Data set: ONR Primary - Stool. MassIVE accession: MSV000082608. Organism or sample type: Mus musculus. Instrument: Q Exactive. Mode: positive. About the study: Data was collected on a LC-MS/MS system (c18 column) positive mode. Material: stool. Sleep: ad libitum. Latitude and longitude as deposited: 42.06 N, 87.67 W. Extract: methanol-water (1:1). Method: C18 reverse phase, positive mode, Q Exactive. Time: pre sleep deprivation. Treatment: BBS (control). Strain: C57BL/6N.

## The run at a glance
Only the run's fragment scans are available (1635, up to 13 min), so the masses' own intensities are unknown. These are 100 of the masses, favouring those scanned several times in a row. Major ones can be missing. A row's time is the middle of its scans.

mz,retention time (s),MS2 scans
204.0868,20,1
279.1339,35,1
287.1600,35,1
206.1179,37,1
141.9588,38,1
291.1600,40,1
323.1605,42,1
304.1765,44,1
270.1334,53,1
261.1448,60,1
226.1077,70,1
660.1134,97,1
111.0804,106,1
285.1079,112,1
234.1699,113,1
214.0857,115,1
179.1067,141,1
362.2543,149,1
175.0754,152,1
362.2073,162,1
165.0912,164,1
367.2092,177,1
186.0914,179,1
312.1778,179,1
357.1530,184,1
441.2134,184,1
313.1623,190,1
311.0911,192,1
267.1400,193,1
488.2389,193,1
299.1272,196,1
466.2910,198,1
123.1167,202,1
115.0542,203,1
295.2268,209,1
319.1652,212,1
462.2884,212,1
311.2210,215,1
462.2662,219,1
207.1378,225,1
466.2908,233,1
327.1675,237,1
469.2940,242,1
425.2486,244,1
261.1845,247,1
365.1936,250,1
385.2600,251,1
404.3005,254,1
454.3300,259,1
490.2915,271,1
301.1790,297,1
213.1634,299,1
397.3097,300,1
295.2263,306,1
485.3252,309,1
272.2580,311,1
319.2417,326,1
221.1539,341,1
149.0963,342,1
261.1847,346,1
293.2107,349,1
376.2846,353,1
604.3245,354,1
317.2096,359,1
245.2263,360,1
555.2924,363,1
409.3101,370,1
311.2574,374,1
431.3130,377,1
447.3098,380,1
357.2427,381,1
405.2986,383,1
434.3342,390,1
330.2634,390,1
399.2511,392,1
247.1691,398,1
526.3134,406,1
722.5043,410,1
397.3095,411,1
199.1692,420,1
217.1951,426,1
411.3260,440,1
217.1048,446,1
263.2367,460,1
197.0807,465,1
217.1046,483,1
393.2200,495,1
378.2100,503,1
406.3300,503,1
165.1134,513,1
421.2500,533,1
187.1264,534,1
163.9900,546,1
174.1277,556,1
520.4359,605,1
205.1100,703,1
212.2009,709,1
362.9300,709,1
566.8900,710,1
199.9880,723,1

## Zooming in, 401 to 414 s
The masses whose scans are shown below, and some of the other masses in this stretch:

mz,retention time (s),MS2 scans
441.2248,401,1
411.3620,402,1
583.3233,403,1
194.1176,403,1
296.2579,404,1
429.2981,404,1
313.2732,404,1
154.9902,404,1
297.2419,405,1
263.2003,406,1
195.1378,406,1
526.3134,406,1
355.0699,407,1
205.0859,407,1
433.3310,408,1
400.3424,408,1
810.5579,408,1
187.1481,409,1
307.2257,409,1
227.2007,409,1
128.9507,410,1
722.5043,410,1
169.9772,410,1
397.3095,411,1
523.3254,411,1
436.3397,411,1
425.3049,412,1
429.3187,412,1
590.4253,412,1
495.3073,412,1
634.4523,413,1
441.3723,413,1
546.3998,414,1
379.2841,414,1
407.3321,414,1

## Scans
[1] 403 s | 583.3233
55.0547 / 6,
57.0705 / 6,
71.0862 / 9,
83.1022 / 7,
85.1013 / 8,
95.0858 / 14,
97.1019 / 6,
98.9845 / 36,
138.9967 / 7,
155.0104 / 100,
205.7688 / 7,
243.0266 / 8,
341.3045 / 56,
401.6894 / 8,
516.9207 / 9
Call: Likely the lipid LPI 18:0 (C27H53O12P, [M+H-H2O]+).
Assigned peaks:
- 55.0547: C4H7+
- 57.0705: C4H9+
- 71.0862: C5H11+
- 85.1013: C6H13+
- 95.0858: C7H11+
- 97.1019: C7H13+
- 98.9845: H4O4P+
- 155.0104: C3H8O5P+
- 243.0266: C6H12O8P+
- 341.3045: C21H41O3+

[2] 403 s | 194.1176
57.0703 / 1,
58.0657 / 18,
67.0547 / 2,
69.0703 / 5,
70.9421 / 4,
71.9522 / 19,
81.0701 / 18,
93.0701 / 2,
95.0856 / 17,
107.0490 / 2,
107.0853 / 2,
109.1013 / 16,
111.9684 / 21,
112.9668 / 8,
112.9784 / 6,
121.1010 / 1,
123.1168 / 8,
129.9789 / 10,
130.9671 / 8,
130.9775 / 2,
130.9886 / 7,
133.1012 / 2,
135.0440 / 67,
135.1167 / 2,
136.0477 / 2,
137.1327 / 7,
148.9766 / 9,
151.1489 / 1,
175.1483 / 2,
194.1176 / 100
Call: Likely formula C11H16NO2 ([M]+, ion C11H16NO2+).
Assigned peaks:
- 58.0657: C3H8N+
- 69.0703: C5H9+
- 81.0701: C6H9+
- 95.0856: C7H11+ (C4H5NO2 lost)
- 109.1013: C8H13+ (C3H3NO2 lost)
- 123.1168: C9H15+ (C2HNO2 lost)
- 135.0440: C8H7O2+ (C3H9N lost)
- 194.1176: precursor
Chance of each structure for C11H16NO2 [M]+:
- (4-carboxyphenyl)methyl-trimethylazanium, C[N+](C)(C)Cc1ccc(C(=O)O)cc1 0.48
- (3-carboxyphenyl)methyl-trimethylazanium, C[N+](C)(C)Cc1cccc(C(=O)O)c1 0.03
- other 0.49

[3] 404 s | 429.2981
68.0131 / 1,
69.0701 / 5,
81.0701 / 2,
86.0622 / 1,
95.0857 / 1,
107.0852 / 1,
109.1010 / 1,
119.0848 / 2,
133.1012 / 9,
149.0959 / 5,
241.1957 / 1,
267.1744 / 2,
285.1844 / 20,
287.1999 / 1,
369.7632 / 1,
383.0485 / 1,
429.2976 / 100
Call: Likely formula C27H40O4 ([M+H]+, ion C27H41O4+). This scan alone may not settle the call.
Assigned peaks:
- 69.0701: C5H9+
- 81.0701: C6H9+
- 95.0857: C7H11+
- 107.0852: C8H11+
- 109.1010: C8H13+
- 119.0848: C9H11+
- 133.1012: C10H13+
- 149.0959: C10H13O+
- 241.1957: C18H25+
- 267.1744: C19H23O+
- 285.1844: C19H25O2+
- 287.1999: C19H27O2+
- 429.2976: precursor

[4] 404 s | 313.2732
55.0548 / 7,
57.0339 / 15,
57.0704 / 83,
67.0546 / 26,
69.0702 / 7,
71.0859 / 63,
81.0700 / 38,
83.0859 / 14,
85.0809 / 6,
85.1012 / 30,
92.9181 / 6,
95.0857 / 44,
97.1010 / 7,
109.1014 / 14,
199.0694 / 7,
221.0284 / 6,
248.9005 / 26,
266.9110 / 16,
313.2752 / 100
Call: A weak lead: MG 16:0, C19H38O4, [M+H-H2O]+.
Assigned peaks:
- 55.0548: C4H7+
- 57.0339: C3H5O+
- 57.0704: C4H9+
- 67.0546: C5H7+
- 69.0702: C5H9+
- 71.0859: C5H11+
- 81.0700: C6H9+
- 83.0859: C6H11+
- 85.1012: C6H13+
- 95.0857: C7H11+
- 97.1010: C7H13+
- 109.1014: C8H13+
- 313.2752: precursor

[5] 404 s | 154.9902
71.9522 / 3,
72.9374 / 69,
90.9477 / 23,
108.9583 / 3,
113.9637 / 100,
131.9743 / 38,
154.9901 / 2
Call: Likely inorganic or metal-containing ion.

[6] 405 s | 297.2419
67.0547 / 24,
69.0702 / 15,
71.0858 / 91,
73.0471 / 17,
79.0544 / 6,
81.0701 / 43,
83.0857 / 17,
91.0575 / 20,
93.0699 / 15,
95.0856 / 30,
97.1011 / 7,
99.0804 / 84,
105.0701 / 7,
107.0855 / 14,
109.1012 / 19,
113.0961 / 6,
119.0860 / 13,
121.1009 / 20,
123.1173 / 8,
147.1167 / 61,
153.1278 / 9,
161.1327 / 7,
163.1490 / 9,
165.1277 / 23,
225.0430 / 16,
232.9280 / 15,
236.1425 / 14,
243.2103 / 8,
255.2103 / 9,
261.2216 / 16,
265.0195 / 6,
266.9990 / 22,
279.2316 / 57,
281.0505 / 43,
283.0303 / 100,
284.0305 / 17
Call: Composition C18H33O3+; not identified further.
Assigned peaks:
- 67.0547: C5H7+
- 69.0702: C5H9+
- 71.0858: C5H11+
- 79.0544: C6H7+
- 81.0701: C6H9+
- 83.0857: C6H11+
- 93.0699: C7H9+
- 95.0856: C7H11+
- 97.1011: C7H13+
- 99.0804: C6H11O+
- 105.0701: C8H9+
- 107.0855: C8H11+
- 109.1012: C8H13+
- 113.0961: C7H13O+
- 119.0860: C9H11+
- 121.1009: C9H13+
- 123.1173: C9H15+
- 147.1167: C11H15+
- 153.1278: C10H17O+
- 161.1327: C12H17+
- 163.1490: C12H19+
- 165.1277: C11H17O+
- 243.2103: C18H27+ (3 H2O lost)
- 261.2216: C18H29O+ (2 H2O lost)
- 279.2316: C18H31O2+ (H2O lost)

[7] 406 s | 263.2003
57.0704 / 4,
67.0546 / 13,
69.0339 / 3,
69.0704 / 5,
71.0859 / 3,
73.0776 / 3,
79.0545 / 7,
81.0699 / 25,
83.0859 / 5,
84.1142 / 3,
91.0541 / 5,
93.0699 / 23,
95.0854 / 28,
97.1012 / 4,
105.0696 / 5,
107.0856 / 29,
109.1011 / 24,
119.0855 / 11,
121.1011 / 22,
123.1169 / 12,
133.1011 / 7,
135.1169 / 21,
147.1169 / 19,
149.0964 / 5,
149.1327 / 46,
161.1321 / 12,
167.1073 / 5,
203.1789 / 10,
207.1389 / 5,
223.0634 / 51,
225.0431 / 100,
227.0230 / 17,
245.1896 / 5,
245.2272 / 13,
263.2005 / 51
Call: Composition C17H27O2+; not identified further.
Assigned peaks:
- 67.0546: C5H7+
- 69.0704: C5H9+
- 79.0545: C6H7+
- 81.0699: C6H9+
- 83.0859: C6H11+
- 91.0541: C7H7+
- 93.0699: C7H9+
- 95.0854: C7H11+
- 105.0696: C8H9+
- 107.0856: C8H11+
- 109.1011: C8H13+
- 119.0855: C9H11+
- 121.1011: C9H13+
- 123.1169: C9H15+
- 133.1011: C10H13+
- 135.1169: C10H15+
- 147.1169: C11H15+
- 149.0964: C10H13O+
- 149.1327: C11H17+
- 161.1321: C12H17+
- 167.1073: C10H15O2+ (C7H12 lost)
- 203.1789: C15H23+ (C2H4O2 lost)
- 207.1389: C13H19O2+ (C4H8 lost)
- 245.1896: C17H25O+ (H2O lost)
- 263.2005: precursor

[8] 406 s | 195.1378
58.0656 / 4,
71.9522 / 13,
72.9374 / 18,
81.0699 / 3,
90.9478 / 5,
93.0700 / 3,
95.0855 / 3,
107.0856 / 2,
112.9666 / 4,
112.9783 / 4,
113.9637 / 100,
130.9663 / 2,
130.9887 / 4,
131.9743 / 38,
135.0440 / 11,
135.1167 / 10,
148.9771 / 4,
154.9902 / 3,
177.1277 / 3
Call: Likely formula C12H18O2 ([M+H]+, ion C12H19O2+). Some main peaks are unassigned, so the spectrum may be mixed.

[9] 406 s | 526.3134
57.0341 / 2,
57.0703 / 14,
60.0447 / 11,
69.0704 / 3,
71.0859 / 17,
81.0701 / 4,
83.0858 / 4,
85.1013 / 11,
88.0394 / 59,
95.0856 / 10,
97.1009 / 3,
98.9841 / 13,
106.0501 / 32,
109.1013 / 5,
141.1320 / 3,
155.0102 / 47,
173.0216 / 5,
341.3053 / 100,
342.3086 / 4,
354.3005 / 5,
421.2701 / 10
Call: A weak lead: LPS 18:0, C24H48NO9P, [M+H]+.
Assigned peaks:
- 57.0703: C4H9+
- 60.0447: C2H6NO+
- 71.0859: C5H11+
- 85.1013: C6H13+
- 88.0394: C3H6NO2+
- 95.0856: C7H11+
- 98.9841: H4O4P+
- 106.0501: C3H8NO3+
- 109.1013: C8H13+
- 155.0102: C3H8O5P+
- 173.0216: C3H10O6P+
- 341.3053: C21H41O3+
- 354.3005: C21H40NO3+
- 421.2701: C21H42O6P+

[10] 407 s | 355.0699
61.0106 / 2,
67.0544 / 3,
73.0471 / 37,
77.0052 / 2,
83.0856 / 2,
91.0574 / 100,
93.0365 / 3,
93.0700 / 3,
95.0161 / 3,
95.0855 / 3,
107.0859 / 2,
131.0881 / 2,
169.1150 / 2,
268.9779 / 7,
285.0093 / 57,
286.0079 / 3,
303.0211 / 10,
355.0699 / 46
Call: Likely siloxane background ion.

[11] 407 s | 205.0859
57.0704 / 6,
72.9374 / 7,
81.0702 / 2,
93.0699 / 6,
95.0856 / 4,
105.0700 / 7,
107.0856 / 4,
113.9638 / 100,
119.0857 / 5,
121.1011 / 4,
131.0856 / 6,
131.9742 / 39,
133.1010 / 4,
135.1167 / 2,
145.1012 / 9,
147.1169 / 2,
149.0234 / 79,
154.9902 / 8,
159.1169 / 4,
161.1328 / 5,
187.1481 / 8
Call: Composition C12H13O3+; not identified further. Some main peaks are unassigned, so the spectrum may be mixed.

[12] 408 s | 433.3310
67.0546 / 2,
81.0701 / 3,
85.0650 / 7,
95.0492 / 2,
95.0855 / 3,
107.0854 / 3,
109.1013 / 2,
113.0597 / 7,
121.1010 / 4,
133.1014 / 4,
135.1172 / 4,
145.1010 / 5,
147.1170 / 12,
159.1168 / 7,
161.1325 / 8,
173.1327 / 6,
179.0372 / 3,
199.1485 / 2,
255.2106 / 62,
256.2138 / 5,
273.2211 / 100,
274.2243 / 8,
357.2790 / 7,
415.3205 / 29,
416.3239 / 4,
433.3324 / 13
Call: [M+H]+ of C27H44O4; a weak lead is Barbourgenin, CC1C2C(CC3C4CCC5CC(O)CCC5(C)C4CCC32C)OC12CCC(CO)CO2 or something close to it.
Assigned peaks:
- 85.0650: C5H9O+
- 113.0597: C6H9O2+
- 145.1010: C11H13+
- 147.1170: C11H15+
- 159.1168: C12H15+
- 161.1325: C12H17+
- 173.1327: C13H17+
- 255.2106: C19H27+
- 273.2211: C19H29O+
- 357.2790: C24H37O2+ (C3H8O2 lost)
- 415.3205: C27H43O3+ (H2O lost)
- 433.3324: precursor

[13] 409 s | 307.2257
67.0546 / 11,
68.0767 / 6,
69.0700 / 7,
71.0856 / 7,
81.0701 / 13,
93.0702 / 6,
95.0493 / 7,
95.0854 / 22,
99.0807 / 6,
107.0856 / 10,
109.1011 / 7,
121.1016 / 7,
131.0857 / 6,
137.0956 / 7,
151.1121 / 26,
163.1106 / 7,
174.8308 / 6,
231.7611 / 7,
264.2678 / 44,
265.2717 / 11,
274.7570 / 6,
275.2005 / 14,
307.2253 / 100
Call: Tentative composition C19H31O3+.
Assigned peaks:
- 67.0546: C5H7+
- 69.0700: C5H9+
- 71.0856: C5H11+
- 81.0701: C6H9+
- 93.0702: C7H9+
- 95.0493: C6H7O+
- 95.0854: C7H11+
- 99.0807: C6H11O+
- 107.0856: C8H11+
- 109.1011: C8H13+
- 121.1016: C9H13+
- 131.0857: C10H11+
- 137.0956: C9H13O+
- 151.1121: C10H15O+
- 275.2005: C18H27O2+ (CH4O lost)
- 307.2253: precursor
Chance of each structure for C19H30O3 [M+H]+:
- Oxandrolone, CC12COC(=O)CC1CCC1C2CCC2(C)C1CCC2(C)O 0.11
- CC1(O)CCCC2(C)C1CCC13CC(CCC12)C(C(=O)O)C3 0.08
- other 0.81

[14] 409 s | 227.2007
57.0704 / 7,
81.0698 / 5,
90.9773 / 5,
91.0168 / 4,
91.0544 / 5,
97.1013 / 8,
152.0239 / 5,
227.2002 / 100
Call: Tentative composition C14H27O2+.
Assigned peaks:
- 57.0704: C4H9+
- 81.0698: C6H9+
- 91.0544: C7H7+
- 97.1013: C7H13+
- 227.2002: precursor
Chance of each structure for C14H26O2 [M+H]+:
- 5E-Dodecenyl acetate, CCCCCCC=CCCCCOC(C)=O 0.17
- 2-(2,6-dimethylhept-6-enyl)-4-methyl-1,3-dioxane, C=C(C)CCCC(C)CC1OCCC(C)O1 0.12
- 7E-Dodecenyl acetate, CCCCC=CCCCCCCOC(C)=O 0.10
- other 0.61

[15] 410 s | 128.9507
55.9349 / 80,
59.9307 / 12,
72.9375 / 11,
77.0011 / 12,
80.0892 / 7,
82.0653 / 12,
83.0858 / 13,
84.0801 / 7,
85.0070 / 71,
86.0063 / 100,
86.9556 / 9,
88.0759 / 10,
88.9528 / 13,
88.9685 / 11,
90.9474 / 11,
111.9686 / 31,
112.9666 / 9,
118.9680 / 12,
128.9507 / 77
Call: Likely inorganic or metal-containing ion.

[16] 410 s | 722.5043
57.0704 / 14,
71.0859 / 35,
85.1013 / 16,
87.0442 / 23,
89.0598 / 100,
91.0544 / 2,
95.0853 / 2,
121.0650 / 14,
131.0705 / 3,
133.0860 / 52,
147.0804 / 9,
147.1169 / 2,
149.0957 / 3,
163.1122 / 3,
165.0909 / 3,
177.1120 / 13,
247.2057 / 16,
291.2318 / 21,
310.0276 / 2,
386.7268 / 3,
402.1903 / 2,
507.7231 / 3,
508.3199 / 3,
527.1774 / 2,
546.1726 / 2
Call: [M+NH4]+ of C37H68O12; a weak lead is CCCCCCCCCc1ccc(OCCOCCOCCOCCOCCOCCOCCOCCOCCOCCOCCO)cc1 or something close to it.
Assigned peaks:
- 57.0704: C4H9+
- 71.0859: C5H11+
- 85.1013: C6H13+
- 87.0442: C4H7O2+
- 89.0598: C4H9O2+
- 121.0650: C8H9O+
- 133.0860: C6H13O3+
- 147.0804: C10H11O+
- 177.1120: C8H17O4+
- 247.2057: C17H27O+
- 291.2318: C19H31O2+
Chance of each structure for C37H68O12 [M+NH4]+:
- CCCCCCCCCc1ccc(OCCOCCOCCOCCOCCOCCOCCOCCOCCOCCOCCO)cc1 0.37
- CCCCCCC(C)(C)c1ccc(OCCOCCOCCOCCOCCOCCOCCOCCOCCOCCOCCO)cc1 0.11
- CCC(C)CCC(CC)c1ccc(OCCOCCOCCOCCOCCOCCOCCOCCOCCOCCOCCO)cc1 0.06
- other 0.46

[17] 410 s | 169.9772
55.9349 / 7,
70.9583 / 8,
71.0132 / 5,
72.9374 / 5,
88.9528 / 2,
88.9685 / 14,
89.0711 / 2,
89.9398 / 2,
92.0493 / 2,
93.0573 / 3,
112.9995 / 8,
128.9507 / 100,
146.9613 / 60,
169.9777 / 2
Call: Likely inorganic or metal-containing ion.

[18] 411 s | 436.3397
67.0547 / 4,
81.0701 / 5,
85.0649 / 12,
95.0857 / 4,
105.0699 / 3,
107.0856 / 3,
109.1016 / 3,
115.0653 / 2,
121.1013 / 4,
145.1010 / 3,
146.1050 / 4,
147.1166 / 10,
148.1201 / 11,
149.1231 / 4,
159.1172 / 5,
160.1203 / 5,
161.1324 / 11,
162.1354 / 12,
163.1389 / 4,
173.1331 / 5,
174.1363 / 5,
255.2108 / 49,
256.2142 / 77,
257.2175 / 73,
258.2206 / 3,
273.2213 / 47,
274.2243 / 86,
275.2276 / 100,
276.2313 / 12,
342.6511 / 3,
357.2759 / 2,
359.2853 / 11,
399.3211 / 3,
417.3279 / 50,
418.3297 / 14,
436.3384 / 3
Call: Fragments with one fitting formula: 161.1324 C12H17+, 147.1166 C11H15+, 85.0649 C5H9O+.

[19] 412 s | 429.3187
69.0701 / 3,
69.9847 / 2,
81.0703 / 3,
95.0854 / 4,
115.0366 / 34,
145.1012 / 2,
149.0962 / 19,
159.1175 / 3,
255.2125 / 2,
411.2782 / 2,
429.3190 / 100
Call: Likely formula C22H46O6 ([M+Na]+, ion C22H46NaO6+).
Assigned peaks:
- 69.0701: C5H9+
- 81.0703: C6H9+
- 95.0854: C7H11+
- 115.0366: C3H8NaO3+
- 145.1012: C11H13+
- 149.0962: C10H13O+
- 159.1175: C12H15+
- 429.3190: precursor

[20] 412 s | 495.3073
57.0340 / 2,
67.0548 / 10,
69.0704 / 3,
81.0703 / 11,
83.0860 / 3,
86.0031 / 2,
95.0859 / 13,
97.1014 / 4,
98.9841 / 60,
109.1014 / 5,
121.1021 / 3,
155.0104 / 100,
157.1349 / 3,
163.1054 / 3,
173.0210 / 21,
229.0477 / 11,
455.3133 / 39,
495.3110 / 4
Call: Likely formula C24H47O8P ([M+H]+, ion C24H48O8P+).
Assigned peaks:
- 67.0548: C5H7+
- 81.0703: C6H9+
- 95.0859: C7H11+
- 97.1014: C7H13+
- 98.9841: H4O4P+
- 109.1014: C8H13+
- 155.0104: C3H8O5P+
- 173.0210: C3H10O6P+
- 229.0477: C6H14O7P+
- 495.3110: precursor

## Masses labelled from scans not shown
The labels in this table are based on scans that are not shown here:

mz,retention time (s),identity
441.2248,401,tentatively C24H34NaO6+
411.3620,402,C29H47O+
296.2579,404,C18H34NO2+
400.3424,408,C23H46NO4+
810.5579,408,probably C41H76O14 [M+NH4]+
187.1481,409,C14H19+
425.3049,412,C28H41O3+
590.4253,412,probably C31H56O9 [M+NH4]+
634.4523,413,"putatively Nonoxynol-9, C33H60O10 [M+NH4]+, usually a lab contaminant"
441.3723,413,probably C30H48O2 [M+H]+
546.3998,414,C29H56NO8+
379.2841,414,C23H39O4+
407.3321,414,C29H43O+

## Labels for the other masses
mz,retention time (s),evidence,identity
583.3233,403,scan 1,"likely LPI 18:0, C27H53O12P [M+H-H2O]+"
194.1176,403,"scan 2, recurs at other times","probably C11H16NO2 [M]+ (perhaps background, or a peak's tail)"
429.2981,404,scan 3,probably C27H40O4 [M+H]+
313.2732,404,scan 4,"tentatively MG 16:0, C19H38O4 [M+H-H2O]+"
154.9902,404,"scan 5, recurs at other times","probably an inorganic or metal-containing ion (perhaps background, or a peak's tail)"
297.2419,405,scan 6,C18H33O3+
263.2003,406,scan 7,C17H27O2+
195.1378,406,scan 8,probably C12H18O2 [M+H]+ (the spectrum may be mixed)
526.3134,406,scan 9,"tentatively LPS 18:0, C24H48NO9P [M+H]+"
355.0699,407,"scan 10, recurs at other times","probably a siloxane background ion (perhaps background, or a peak's tail)"
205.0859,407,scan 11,probably C12H13O3+ (the spectrum may be mixed)
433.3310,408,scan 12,"tentatively Barbourgenin or an isomer, C27H44O4 [M+H]+"
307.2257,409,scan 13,tentatively C19H31O3+
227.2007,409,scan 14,tentatively C14H27O2+
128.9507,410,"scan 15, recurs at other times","probably an inorganic or metal-containing ion (perhaps background, or a peak's tail)"
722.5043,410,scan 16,"tentatively CCCCCCCCCc1ccc(OCCOCCOCCOCCOCCOCCOCCOCCOCCOCCOCCO)cc1 or an isomer, C37H68O12 [M+NH4]+, usually a lab contaminant"
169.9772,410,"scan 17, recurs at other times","probably an inorganic or metal-containing ion (perhaps background, or a peak's tail)"
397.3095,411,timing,probably [M+H-2H2O]+ of the molecule that gives 433.3310 (tentatively Barbourgenin or an isomer)
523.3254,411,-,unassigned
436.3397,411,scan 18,unassigned
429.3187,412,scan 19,probably C22H46O6 [M+Na]+
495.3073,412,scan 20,probably C24H47O8P [M+H]+

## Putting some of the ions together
- At 408 s, 2 masses probably come from one molecule, tentatively Barbourgenin or an isomer (C27H44O4): 433.3310 [M+H]+ and 397.3095 [M+H-2H2O]+.